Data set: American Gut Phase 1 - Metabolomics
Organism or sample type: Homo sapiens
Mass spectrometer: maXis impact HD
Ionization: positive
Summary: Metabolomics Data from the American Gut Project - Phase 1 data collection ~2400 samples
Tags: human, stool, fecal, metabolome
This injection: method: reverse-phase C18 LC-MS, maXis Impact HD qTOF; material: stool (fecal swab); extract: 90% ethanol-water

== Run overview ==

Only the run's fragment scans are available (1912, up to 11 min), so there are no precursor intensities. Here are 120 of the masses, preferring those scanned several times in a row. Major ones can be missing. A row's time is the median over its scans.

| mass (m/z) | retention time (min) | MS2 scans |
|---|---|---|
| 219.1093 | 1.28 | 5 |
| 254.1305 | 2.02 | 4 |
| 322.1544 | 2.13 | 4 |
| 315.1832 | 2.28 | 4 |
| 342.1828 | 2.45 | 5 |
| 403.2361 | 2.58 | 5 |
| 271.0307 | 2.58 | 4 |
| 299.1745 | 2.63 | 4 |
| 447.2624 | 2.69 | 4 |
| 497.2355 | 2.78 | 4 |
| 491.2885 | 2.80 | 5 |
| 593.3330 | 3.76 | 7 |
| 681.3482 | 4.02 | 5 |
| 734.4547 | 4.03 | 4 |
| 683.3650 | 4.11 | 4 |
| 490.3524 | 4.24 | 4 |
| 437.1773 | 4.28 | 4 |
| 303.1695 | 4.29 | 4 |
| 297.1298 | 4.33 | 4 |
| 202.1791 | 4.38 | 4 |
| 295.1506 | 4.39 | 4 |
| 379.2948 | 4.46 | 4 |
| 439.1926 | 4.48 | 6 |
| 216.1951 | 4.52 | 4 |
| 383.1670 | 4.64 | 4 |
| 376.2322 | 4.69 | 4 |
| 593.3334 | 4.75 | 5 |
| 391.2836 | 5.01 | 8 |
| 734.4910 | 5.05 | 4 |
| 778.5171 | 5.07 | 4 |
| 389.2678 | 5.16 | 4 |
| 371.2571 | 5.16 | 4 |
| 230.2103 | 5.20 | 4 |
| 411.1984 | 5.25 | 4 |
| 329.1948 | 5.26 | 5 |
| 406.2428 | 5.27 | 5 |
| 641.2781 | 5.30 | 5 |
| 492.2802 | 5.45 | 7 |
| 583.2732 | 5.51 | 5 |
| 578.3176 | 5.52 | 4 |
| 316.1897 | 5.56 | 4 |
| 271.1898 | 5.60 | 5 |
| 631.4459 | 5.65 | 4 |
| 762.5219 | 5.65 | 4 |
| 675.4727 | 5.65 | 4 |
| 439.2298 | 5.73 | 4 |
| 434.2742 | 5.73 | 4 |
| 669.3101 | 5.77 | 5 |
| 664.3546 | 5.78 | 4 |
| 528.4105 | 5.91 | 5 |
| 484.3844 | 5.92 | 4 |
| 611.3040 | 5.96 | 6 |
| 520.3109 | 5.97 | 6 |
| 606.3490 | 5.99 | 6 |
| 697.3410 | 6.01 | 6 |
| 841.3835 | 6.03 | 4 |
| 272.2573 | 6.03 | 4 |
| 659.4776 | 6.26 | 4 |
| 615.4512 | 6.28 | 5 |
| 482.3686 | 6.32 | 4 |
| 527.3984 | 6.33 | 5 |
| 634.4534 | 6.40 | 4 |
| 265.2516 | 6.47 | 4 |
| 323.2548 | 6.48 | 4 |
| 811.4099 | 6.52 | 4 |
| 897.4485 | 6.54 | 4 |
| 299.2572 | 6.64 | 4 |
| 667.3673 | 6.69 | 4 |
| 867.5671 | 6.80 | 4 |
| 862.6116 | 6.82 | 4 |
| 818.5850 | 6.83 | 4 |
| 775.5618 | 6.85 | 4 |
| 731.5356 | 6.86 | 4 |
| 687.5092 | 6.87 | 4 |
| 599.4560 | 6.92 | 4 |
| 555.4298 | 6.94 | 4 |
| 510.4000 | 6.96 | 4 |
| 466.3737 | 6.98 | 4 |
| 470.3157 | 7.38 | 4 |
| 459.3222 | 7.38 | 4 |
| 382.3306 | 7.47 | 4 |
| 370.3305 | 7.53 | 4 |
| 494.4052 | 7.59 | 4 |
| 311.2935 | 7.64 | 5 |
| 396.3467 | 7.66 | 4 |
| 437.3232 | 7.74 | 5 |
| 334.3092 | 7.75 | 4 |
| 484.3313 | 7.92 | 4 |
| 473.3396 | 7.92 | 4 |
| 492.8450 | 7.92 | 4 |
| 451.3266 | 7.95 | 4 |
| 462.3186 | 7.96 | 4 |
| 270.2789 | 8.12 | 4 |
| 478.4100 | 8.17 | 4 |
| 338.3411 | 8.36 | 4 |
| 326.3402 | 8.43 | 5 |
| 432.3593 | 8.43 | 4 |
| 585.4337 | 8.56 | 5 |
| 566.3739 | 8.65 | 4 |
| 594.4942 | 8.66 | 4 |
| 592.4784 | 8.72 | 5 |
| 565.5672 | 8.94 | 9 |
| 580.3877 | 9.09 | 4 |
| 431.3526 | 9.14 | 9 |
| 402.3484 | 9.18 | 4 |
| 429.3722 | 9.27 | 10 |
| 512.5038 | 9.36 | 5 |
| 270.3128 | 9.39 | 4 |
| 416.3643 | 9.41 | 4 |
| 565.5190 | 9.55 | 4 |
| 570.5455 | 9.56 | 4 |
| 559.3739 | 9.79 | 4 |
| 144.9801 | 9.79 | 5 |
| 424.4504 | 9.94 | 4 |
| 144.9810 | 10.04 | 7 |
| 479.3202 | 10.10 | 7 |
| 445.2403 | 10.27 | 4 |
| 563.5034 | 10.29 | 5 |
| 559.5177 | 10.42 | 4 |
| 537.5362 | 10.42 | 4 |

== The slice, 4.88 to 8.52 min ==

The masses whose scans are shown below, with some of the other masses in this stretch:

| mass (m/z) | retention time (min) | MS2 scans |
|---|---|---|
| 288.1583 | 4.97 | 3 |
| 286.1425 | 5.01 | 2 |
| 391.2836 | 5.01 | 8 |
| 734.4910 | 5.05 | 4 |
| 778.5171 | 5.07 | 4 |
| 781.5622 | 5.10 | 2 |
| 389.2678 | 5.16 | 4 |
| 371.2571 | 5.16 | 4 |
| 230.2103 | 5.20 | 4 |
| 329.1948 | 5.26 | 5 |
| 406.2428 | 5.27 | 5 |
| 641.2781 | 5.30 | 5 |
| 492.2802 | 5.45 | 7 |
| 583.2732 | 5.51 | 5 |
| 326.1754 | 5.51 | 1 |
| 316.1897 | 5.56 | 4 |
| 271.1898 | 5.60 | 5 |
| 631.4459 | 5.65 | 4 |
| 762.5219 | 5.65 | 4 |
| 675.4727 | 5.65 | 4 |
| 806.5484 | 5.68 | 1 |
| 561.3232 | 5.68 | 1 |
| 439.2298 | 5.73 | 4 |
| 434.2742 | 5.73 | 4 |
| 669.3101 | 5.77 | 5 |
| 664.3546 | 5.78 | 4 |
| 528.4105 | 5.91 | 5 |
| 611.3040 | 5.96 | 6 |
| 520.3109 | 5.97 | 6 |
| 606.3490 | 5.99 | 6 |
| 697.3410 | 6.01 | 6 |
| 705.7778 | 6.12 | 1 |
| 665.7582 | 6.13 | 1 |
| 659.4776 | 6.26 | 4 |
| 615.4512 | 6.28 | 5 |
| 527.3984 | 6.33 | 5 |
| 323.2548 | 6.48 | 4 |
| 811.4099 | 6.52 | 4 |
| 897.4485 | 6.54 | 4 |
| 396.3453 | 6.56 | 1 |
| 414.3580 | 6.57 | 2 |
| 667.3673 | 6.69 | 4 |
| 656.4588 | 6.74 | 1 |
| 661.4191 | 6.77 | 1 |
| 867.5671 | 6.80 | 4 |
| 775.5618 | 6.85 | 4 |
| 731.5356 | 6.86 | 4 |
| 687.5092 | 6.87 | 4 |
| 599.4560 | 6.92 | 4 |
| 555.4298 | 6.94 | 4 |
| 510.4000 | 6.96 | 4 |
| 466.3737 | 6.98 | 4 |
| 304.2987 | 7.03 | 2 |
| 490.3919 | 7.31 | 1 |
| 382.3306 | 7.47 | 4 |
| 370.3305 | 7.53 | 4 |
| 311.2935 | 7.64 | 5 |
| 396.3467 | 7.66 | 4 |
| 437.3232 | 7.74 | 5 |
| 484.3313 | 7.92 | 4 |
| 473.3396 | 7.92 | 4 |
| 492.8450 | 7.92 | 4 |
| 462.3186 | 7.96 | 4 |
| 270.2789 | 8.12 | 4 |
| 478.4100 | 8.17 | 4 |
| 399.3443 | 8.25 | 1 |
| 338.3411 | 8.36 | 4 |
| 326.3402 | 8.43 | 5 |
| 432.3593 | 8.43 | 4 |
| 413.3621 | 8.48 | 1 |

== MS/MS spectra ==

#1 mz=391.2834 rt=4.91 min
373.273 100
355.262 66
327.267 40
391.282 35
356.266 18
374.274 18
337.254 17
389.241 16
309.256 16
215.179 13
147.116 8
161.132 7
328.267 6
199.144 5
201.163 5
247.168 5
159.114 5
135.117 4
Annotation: Level 3: C24H38O4 | [M+H]+ | 12-Ketolithocholic acid or isomer | CC(CCC(=O)O)C1CCC2C3CCC4CC(O)CCC4(C)C3CC(=O)C12C.
Peak formulas, by exact mass:
  147.116 C11H15+
  159.114 C12H15+
  161.132 C12H17+
  201.163 C15H21+ loss of C9H18O4
  215.179 C16H23+ loss of C8H16O4
  247.168 C16H23O2+ loss of C8H16O2
  309.256 C23H33+
  327.267 C23H35O+ loss of CH2O2 + H2O
  355.262 C24H35O2+ loss of 2 H2O
  373.273 C24H37O3+ loss of H2O
  391.282 C24H39O4+ precursor

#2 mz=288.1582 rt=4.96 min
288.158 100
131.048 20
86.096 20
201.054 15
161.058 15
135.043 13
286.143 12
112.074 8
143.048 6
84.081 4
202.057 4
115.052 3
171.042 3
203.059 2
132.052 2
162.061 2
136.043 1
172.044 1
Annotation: Ion C17H22NO3+, likely [M+H]+ of C17H21NO3; structure open.
Ranked candidates for C17H21NO3 [M+H]+:
  5-(1,3-benzodioxol-5-yl)-1-piperidin-1-ylpent-4-en-1-one, O=C(CCC=Cc1ccc2c(c1)OCO2)N1CCCCC1 (in silico) 0.15
  something else 0.85
Peak formulas, by exact mass:
  84.081 C5H10N+
  86.096 C5H12N+
  112.074 C6H10NO+ loss of C11H12O2
  115.052 C9H7+ loss of C8H15NO3
  131.048 C9H7O+ loss of C8H15NO2
  135.043 C8H7O2+ loss of C9H15NO
  143.048 C10H7O+ loss of C7H15NO2
  161.058 C10H9O2+ loss of C7H13NO
  171.042 C11H7O2+ loss of C6H15NO
  201.054 C12H9O3+ loss of C5H13N
  288.158 C17H22NO3+ precursor

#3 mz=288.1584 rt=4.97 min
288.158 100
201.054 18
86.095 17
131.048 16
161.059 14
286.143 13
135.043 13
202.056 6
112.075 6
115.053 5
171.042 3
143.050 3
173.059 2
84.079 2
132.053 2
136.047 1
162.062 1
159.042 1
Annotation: Ion C17H22NO3+, likely [M+H]+ of C17H21NO3; structure open.
Ranked candidates for C17H21NO3 [M+H]+:
  5-(1,3-benzodioxol-5-yl)-1-piperidin-1-ylpent-4-en-1-one, O=C(CCC=Cc1ccc2c(c1)OCO2)N1CCCCC1 (in silico) 0.15
  something else 0.85
Peak formulas, by exact mass:
  84.079 C5H10N+
  86.095 C5H12N+
  112.075 C6H10NO+ loss of C11H12O2
  115.053 C9H7+ loss of C8H15NO3
  131.048 C9H7O+ loss of C8H15NO2
  135.043 C8H7O2+ loss of C9H15NO
  161.059 C10H9O2+ loss of C7H13NO
  171.042 C11H7O2+ loss of C6H15NO
  173.059 C11H9O2+ loss of C6H13NO
  201.054 C12H9O3+ loss of C5H13N
  288.158 C17H22NO3+ precursor

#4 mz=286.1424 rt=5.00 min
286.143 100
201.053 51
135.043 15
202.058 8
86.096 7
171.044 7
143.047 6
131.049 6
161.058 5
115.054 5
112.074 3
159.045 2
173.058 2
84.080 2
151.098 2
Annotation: Neutral formula C17H19NO3 ([M+H]+); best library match Piperine, SMILES C(C=Cc1ccc2c(c1)OCO2)=CC(=O)N1CCCCC1.
Peak formulas, by exact mass:
  84.080 C5H10N+ tetrahydropyridinium (piperidine type)
  86.096 C5H12N+ (*N1CCCCC1)
  112.074 C6H10NO+ (*C(=O)N1CCCCC1)
  115.054 C9H7+ loss of C8H13NO3
  135.043 C8H7O2+ loss of C9H13NO
  143.047 C10H7O+ loss of C7H13NO2
  173.058 C11H9O2+ (*C=CC=Cc1ccc2c(c1)OCO2)
  201.053 C12H9O3+ (*C(=O)C=CC=Cc1ccc2c(c1)OCO2)
  286.143 C17H20NO3+ precursor

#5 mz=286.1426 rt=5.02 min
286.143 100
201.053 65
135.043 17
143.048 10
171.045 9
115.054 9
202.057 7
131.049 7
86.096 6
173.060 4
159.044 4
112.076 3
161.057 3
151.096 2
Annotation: Piperine, C17H19NO3, [M+H]+, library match (level 2). SMILES O=C(C=CC=Cc1ccc2c(c1)OCO2)N1CCCCC1.
Peak formulas, by exact mass:
  86.096 C5H12N+ (*N1CCCCC1)
  115.054 C9H7+ loss of C8H13NO3
  135.043 C8H7O2+ loss of C9H13NO
  143.048 C10H7O+ loss of C7H13NO2
  159.044 C10H7O2+ loss of C7H13NO
  201.053 C12H9O3+ (*C(=O)C=CC=Cc1ccc2c(c1)OCO2)
  286.143 C17H20NO3+ precursor

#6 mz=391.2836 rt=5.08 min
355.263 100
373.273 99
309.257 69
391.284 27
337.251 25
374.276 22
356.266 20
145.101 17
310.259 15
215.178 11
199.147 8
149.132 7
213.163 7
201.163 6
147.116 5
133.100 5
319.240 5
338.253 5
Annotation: [M+H]+ of 12-Ketolithocholic acid (C24H38O4); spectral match. CC(CCC(=O)O)C1CCC2C3CCC4CC(O)CCC4(C)C3CC(=O)C12C.
Peak formulas, by exact mass:
  145.101 C11H13+
  149.132 C11H17+
  199.147 C15H19+ loss of C9H20O4
  201.163 C15H21+ loss of C9H18O4
  213.163 C16H21+ loss of C8H18O4
  215.178 C16H23+ loss of C8H16O4
  309.257 C23H33+
  319.240 C24H31+
  337.251 C24H33O+ loss of 3 H2O
  355.263 C24H35O2+ loss of 2 H2O
  373.273 C24H37O3+ loss of H2O
  391.284 C24H39O4+ precursor

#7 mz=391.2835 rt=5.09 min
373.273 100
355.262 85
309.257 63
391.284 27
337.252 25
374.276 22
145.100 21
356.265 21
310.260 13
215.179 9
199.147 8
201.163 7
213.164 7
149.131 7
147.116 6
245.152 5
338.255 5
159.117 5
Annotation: Neutral formula C24H38O4 ([M+H]+); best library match 12-Ketolithocholic acid, SMILES CC(CCC(=O)O)C1CCC2C3CCC4CC(O)CCC4(C)C3CC(=O)C12C.
Peak formulas, by exact mass:
  145.100 C11H13+
  149.131 C11H17+
  199.147 C15H19+ loss of C9H20O4
  201.163 C15H21+ loss of C9H18O4
  215.179 C16H23+ loss of C8H16O4
  245.152 C16H21O2+ loss of C8H18O2
  309.257 C23H33+
  337.252 C24H33O+ loss of 3 H2O
  355.262 C24H35O2+ loss of 2 H2O
  373.273 C24H37O3+ loss of H2O
  391.284 C24H39O4+ precursor

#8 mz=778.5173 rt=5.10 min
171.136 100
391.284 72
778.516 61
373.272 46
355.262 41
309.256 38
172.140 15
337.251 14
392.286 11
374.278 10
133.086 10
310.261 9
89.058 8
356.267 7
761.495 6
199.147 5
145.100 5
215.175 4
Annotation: The ion is C36H76NO16+.
Peak formulas, by exact mass:
  89.058 C4H9O2+
  133.086 C6H13O3+
  145.100 C11H13+
  171.136 C10H19O2+
  199.147 C15H19+
  309.256 C23H33+
  337.251 C24H33O+
  355.262 C24H35O2+
  373.272 C24H37O3+
  778.516 C36H76NO16+ precursor

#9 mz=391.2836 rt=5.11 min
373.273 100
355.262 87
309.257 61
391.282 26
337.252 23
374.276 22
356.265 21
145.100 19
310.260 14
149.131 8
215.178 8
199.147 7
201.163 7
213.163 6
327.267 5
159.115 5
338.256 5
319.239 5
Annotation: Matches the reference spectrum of 12-Ketolithocholic acid. Formula C24H38O4, ion [M+H]+, structure CC(CCC(=O)O)C1CCC2C3CCC4CC(O)CCC4(C)C3CC(=O)C12C.
Peak formulas, by exact mass:
  145.100 C11H13+
  149.131 C11H17+
  199.147 C15H19+ loss of C9H20O4
  201.163 C15H21+ loss of C9H18O4
  213.163 C16H21+ loss of C8H18O4
  215.178 C16H23+ loss of C8H16O4
  309.257 C23H33+
  319.239 C24H31+
  327.267 C23H35O+ loss of CH2O2 + H2O
  337.252 C24H33O+ loss of 3 H2O
  355.262 C24H35O2+ loss of 2 H2O
  373.273 C24H37O3+ loss of H2O
  391.282 C24H39O4+ precursor

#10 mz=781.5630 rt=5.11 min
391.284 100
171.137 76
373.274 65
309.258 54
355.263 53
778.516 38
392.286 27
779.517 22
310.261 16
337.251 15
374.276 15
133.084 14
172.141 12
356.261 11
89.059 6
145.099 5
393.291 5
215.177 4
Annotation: The ion is C48H77O8+.
Peak formulas, by exact mass:
  171.137 C10H19O2+
  215.177 C16H23+
  337.251 C24H33O+
  355.263 C24H35O2+
  373.274 C24H37O3+
  391.284 C24H39O4+

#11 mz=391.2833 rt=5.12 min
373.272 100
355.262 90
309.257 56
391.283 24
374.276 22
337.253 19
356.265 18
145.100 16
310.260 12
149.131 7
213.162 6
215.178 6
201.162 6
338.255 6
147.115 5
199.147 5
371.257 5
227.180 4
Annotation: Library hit: 12-Ketolithocholic acid; C24H38O4; [M+H]+; CC(CCC(=O)O)C1CCC2C3CCC4CC(O)CCC4(C)C3CC(=O)C12C.
Peak formulas, by exact mass:
  145.100 C11H13+
  149.131 C11H17+
  199.147 C15H19+ loss of C9H20O4
  201.162 C15H21+ loss of C9H18O4
  213.162 C16H21+ loss of C8H18O4
  215.178 C16H23+ loss of C8H16O4
  309.257 C23H33+
  355.262 C24H35O2+ loss of 2 H2O
  373.272 C24H37O3+ loss of H2O
  391.283 C24H39O4+ precursor

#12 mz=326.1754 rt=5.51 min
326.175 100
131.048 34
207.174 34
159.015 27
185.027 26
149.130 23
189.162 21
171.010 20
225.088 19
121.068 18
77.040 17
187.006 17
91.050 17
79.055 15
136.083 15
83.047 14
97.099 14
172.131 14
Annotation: Tentative composition C20H24NO3+. This scan alone may not settle the call.

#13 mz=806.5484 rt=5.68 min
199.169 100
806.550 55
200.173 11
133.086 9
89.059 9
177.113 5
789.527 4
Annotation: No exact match. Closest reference: *OCC(COP(=O)(O)OCC(CO)O*)O* with * = 3 chains, 42:2 in total ([M+NH4]+ 890.6481), shifted by -84.0939 (-C6H12). 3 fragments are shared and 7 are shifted. So [M+NH4]+ of C42H77O11P. Suggests C6H12 fewer (shorter chain). Treat the relationship as a lead only.
Peak formulas, by exact mass:
  199.169 C12H23O2+
  806.550 C42H81NO11P+ precursor

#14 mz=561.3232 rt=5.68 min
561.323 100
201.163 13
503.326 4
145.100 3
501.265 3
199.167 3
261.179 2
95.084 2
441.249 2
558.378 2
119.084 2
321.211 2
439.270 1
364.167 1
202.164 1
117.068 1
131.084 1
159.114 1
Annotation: Ion C26H50NaO11+, likely [M+Na]+ of C26H50O11; structure open.
Ranked candidates for C26H50O11 [M+Na]+:
  CCCCCCCCCC(=O)OCCOCCOCCOCCOCCOCCOCCOCC(=O)O 0.47
  something else 0.53
Peak formulas, by exact mass:
  95.084 C7H11+
  117.068 C9H9+
  119.084 C9H11+
  131.084 C10H11+
  145.100 C11H13+
  199.167 C12H23O2+
  201.163 C15H21+
  261.179 C15H26NaO2+
  501.265 C23H42NaO10+ loss of C3H8O
  561.323 C26H50NaO11+ precursor

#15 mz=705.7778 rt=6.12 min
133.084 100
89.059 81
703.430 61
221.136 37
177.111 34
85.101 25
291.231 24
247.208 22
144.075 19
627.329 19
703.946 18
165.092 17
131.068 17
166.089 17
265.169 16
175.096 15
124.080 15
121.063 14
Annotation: Small ions: 89.059 C4H9O2+, 85.101 C6H13+. No confident formula. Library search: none.

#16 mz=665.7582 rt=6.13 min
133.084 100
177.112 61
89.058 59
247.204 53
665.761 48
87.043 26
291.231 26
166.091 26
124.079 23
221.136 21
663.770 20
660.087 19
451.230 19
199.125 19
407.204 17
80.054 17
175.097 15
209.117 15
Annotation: Small ions: 89.058 C4H9O2+, 87.043 C4H7O2+. No confident formula. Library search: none.

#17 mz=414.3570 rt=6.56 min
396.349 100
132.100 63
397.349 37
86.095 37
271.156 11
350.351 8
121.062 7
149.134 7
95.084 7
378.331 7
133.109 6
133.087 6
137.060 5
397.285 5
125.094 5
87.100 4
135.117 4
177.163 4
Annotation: The ion is C24H48NO4+. Likely class: Carboxylic acids and derivatives.
Peak formulas, by exact mass:
  86.095 C5H12N+
  95.084 C7H11+
  132.100 C6H14NO2+
  135.117 C10H15+
  137.060 C8H9O2+
  177.163 C13H21+

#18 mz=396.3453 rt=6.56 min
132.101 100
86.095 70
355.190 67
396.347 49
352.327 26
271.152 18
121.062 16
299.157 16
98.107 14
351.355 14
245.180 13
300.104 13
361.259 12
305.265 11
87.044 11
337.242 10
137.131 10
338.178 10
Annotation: A weak lead: FA 18:1 amide of leucine, C24H45NO3, [M+H]+.

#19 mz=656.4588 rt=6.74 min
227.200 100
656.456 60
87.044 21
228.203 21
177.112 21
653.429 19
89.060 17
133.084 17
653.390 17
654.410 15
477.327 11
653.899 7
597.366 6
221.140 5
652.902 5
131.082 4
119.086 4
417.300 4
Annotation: Tentatively CCCCCCCCCCCC(=O)OCCOCCOCCOCCOCCOCCOCCOCCOCCOC(C)=O or a related isomer (C32H62O12, [M+NH4]+). This scan alone may not settle the call.
Peak formulas, by exact mass:
  87.044 C4H7O2+
  89.060 C4H9O2+
  133.084 C6H13O3+
  177.112 C8H17O4+
  227.200 C14H27O2+
  656.456 C32H66NO12+ precursor

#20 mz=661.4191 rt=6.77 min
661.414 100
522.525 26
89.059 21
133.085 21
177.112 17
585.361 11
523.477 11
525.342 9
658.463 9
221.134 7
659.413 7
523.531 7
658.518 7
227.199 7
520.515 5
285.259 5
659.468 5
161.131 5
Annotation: Appears at about the same time as scan 19, and the two masses fit one molecule, C32H62O12, as [M+NH4]+ there and [M+Na]+ here. From this scan alone: Small ions: 161.131 C12H17+, 89.059 C4H9O2+. No confident formula. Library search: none.

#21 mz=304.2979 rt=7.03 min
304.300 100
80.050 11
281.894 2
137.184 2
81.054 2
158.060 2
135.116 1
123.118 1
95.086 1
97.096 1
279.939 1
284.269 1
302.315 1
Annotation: Small ions: 135.116 C10H15+, 95.086 C7H11+, 80.050 C5H6N+. Tentative formulas, best first: C21H38N+, score 0.41. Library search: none.

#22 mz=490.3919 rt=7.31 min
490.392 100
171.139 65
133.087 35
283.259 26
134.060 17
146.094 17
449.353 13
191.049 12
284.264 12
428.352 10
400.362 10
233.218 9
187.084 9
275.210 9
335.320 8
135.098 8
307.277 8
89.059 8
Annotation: Small ions: 89.059 C4H9O2+. No confident formula. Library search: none.

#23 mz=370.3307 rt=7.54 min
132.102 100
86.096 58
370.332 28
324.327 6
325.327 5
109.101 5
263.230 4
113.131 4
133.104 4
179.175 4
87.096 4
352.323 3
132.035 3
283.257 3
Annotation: Ion C22H44NO3+, likely [M+H]+ of C22H43NO3; structure open.
Ranked candidates for C22H43NO3 [M+H]+:
  Leu-C16:0, CCCCCCCCCCCCCCCC(=O)NC(CC(C)C)C(=O)O 0.38
  N-Palmitoyl isoleucine, CCCCCCCCCCCCCCCC(=O)NC(C(=O)O)C(C)CC 0.15
  something else 0.47
Peak formulas, by exact mass:
  86.096 C5H12N+
  109.101 C8H13+
  113.131 C8H17+
  132.102 C6H14NO2+
  370.332 C22H44NO3+ precursor

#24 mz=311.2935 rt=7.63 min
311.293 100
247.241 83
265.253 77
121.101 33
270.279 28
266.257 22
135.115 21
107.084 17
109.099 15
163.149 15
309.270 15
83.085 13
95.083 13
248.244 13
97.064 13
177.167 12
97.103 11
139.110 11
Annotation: Ion C20H39O2+, likely [M+H]+ of C20H38O2; structure open.
Peak formulas, by exact mass:
  83.085 C6H11+
  97.064 C6H9O+
  107.084 C8H11+
  121.101 C9H13+
  135.115 C10H15+
  139.110 C9H15O+ loss of C11H24O
  247.241 C18H31+
  265.253 C18H33O+ loss of C2H6O
  311.293 C20H39O2+ precursor

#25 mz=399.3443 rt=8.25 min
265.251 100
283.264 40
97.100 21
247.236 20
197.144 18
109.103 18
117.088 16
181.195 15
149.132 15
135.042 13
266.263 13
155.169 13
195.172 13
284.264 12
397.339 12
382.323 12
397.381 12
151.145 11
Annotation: Tentative composition C24H47O4+.

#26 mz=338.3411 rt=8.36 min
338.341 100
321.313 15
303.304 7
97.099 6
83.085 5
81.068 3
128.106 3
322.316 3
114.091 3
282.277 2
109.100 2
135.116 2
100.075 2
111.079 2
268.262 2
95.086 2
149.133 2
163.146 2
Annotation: C22H43NO, seen as [M+H]+: FA 22:1 amide.
Peak formulas, by exact mass:
  81.068 C6H9+
  83.085 C6H11+
  95.086 C7H11+
  97.099 C7H13+
  100.075 C5H10NO+
  109.100 C8H13+
  111.079 C7H11O+
  114.091 C6H12NO+
  128.106 C7H14NO+
  135.116 C10H15+
  163.146 C12H19+
  268.262 C17H34NO+ loss of C5H10
  282.277 C18H36NO+ loss of C4H8
  303.304 C22H39+ loss of H2O + NH3
  321.313 C22H41O+ loss of NH3
  338.341 C22H44NO+ precursor

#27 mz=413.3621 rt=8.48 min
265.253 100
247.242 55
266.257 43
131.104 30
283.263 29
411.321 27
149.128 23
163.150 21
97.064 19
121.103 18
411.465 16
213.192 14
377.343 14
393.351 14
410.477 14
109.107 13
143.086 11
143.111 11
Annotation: Tentative composition C25H49O4+. Some main peaks are unassigned, so the spectrum may be mixed.

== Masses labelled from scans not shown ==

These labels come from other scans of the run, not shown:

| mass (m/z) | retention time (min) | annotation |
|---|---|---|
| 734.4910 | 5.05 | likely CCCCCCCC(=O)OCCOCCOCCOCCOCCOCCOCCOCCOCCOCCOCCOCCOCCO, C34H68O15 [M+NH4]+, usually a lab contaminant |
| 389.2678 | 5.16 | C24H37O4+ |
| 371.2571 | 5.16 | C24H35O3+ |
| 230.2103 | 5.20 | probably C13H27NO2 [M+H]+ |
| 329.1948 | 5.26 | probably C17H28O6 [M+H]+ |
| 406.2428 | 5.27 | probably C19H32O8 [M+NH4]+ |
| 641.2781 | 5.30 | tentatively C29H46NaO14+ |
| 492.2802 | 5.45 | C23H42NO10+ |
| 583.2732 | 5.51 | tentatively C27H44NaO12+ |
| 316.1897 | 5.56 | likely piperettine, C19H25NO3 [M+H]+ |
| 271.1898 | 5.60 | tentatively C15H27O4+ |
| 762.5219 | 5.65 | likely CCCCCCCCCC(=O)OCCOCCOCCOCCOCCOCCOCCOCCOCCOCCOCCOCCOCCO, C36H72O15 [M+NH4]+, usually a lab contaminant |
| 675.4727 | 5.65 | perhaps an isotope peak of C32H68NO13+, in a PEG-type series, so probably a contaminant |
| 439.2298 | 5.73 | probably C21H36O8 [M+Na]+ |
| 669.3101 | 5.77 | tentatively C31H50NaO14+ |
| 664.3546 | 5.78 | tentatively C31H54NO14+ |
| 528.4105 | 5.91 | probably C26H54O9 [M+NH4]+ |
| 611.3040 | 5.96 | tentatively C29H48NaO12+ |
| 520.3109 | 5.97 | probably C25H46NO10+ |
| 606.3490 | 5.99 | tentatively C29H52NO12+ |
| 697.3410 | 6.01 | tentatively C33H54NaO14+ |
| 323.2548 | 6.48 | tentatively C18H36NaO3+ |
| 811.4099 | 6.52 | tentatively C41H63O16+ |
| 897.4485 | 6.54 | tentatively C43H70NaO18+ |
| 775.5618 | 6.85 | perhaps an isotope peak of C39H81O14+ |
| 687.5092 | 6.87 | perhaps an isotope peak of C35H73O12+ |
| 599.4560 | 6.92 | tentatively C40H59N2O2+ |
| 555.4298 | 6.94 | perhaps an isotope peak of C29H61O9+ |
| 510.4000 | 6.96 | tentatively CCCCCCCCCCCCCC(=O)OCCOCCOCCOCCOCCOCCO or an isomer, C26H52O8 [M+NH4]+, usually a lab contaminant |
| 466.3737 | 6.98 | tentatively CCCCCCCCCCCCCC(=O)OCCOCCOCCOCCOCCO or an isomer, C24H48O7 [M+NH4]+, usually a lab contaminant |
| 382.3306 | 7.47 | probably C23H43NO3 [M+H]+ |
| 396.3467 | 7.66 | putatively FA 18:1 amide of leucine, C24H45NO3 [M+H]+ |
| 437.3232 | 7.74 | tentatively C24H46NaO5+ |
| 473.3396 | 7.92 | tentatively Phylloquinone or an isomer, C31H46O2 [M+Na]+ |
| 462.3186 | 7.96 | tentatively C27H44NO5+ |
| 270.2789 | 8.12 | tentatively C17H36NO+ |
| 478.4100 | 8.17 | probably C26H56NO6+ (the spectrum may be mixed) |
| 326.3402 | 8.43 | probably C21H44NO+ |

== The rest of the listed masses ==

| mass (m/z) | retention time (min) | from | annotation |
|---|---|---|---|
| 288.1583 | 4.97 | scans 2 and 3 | probably C17H21NO3 [M+H]+ |
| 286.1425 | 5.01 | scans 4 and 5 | putatively Piperine, C17H19NO3 [M+H]+ |
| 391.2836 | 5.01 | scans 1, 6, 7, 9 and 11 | putatively 12-Ketolithocholic acid, C24H38O4 [M+H]+ |
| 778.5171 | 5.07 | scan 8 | C36H76NO16+ |
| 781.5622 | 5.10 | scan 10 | C48H77O8+ |
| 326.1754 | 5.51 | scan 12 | tentatively C20H24NO3+ |
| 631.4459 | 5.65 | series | likely a PEG-type polymer or detergent, in a series with steps of C2H4O |
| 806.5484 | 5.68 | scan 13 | probably C42H77O11P [M+NH4]+ |
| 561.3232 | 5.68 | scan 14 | probably C26H50O11 [M+Na]+ |
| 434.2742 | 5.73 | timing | probably [M+NH4]+ of the molecule that gives 439.2298 (C21H36O8) |
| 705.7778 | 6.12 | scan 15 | not assigned |
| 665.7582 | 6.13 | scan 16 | not assigned |
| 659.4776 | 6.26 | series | likely a PEG-type polymer or detergent, in a series with steps of C2H4O |
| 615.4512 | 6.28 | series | likely a PEG-type polymer or detergent, in a series with steps of C2H4O |
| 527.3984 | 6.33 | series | likely a PEG-type polymer or detergent, in a series with steps of C2H4O |
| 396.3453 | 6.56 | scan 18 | tentatively FA 18:1 amide of leucine, C24H45NO3 [M+H]+ |
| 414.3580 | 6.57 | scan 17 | C24H48NO4+ |
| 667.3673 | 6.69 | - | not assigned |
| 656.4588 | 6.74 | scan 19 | tentatively CCCCCCCCCCCC(=O)OCCOCCOCCOCCOCCOCCOCCOCCOCCOC(C)=O or an isomer, C32H62O12 [M+NH4]+, usually a lab contaminant |
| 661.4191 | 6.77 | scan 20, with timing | probably [M+Na]+ of the molecule that gives 656.4588 (C32H62O12), usually a lab contaminant |
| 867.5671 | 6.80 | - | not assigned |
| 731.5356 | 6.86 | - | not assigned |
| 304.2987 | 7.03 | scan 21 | not assigned |
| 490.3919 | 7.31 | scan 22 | not assigned |
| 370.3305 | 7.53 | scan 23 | probably C22H43NO3 [M+H]+ |
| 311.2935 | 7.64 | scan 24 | probably C20H38O2 [M+H]+ |
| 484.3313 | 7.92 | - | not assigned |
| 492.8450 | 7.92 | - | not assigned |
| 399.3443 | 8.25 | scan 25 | tentatively C24H47O4+ |
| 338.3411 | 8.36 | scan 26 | putatively FA 22:1 amide, C22H43NO [M+H]+, usually a lab contaminant |
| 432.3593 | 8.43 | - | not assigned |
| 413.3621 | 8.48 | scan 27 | tentatively C25H49O4+ (the spectrum may be mixed) |

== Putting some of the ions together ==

- At 5.73 min, 2 masses probably come from one molecule, C21H36O8: 439.2298 [M+Na]+ and 434.2742 [M+NH4]+.
- At 6.74 min, 2 masses probably come from one molecule, tentatively CCCCCCCCCCCC(=O)OCCOCCOCCOCCOCCOCCOCCOCCOCCOC(C)=O or an isomer (C32H62O12), usually a lab contaminant: 656.4588 [M+NH4]+ and 661.4191 [M+Na]+.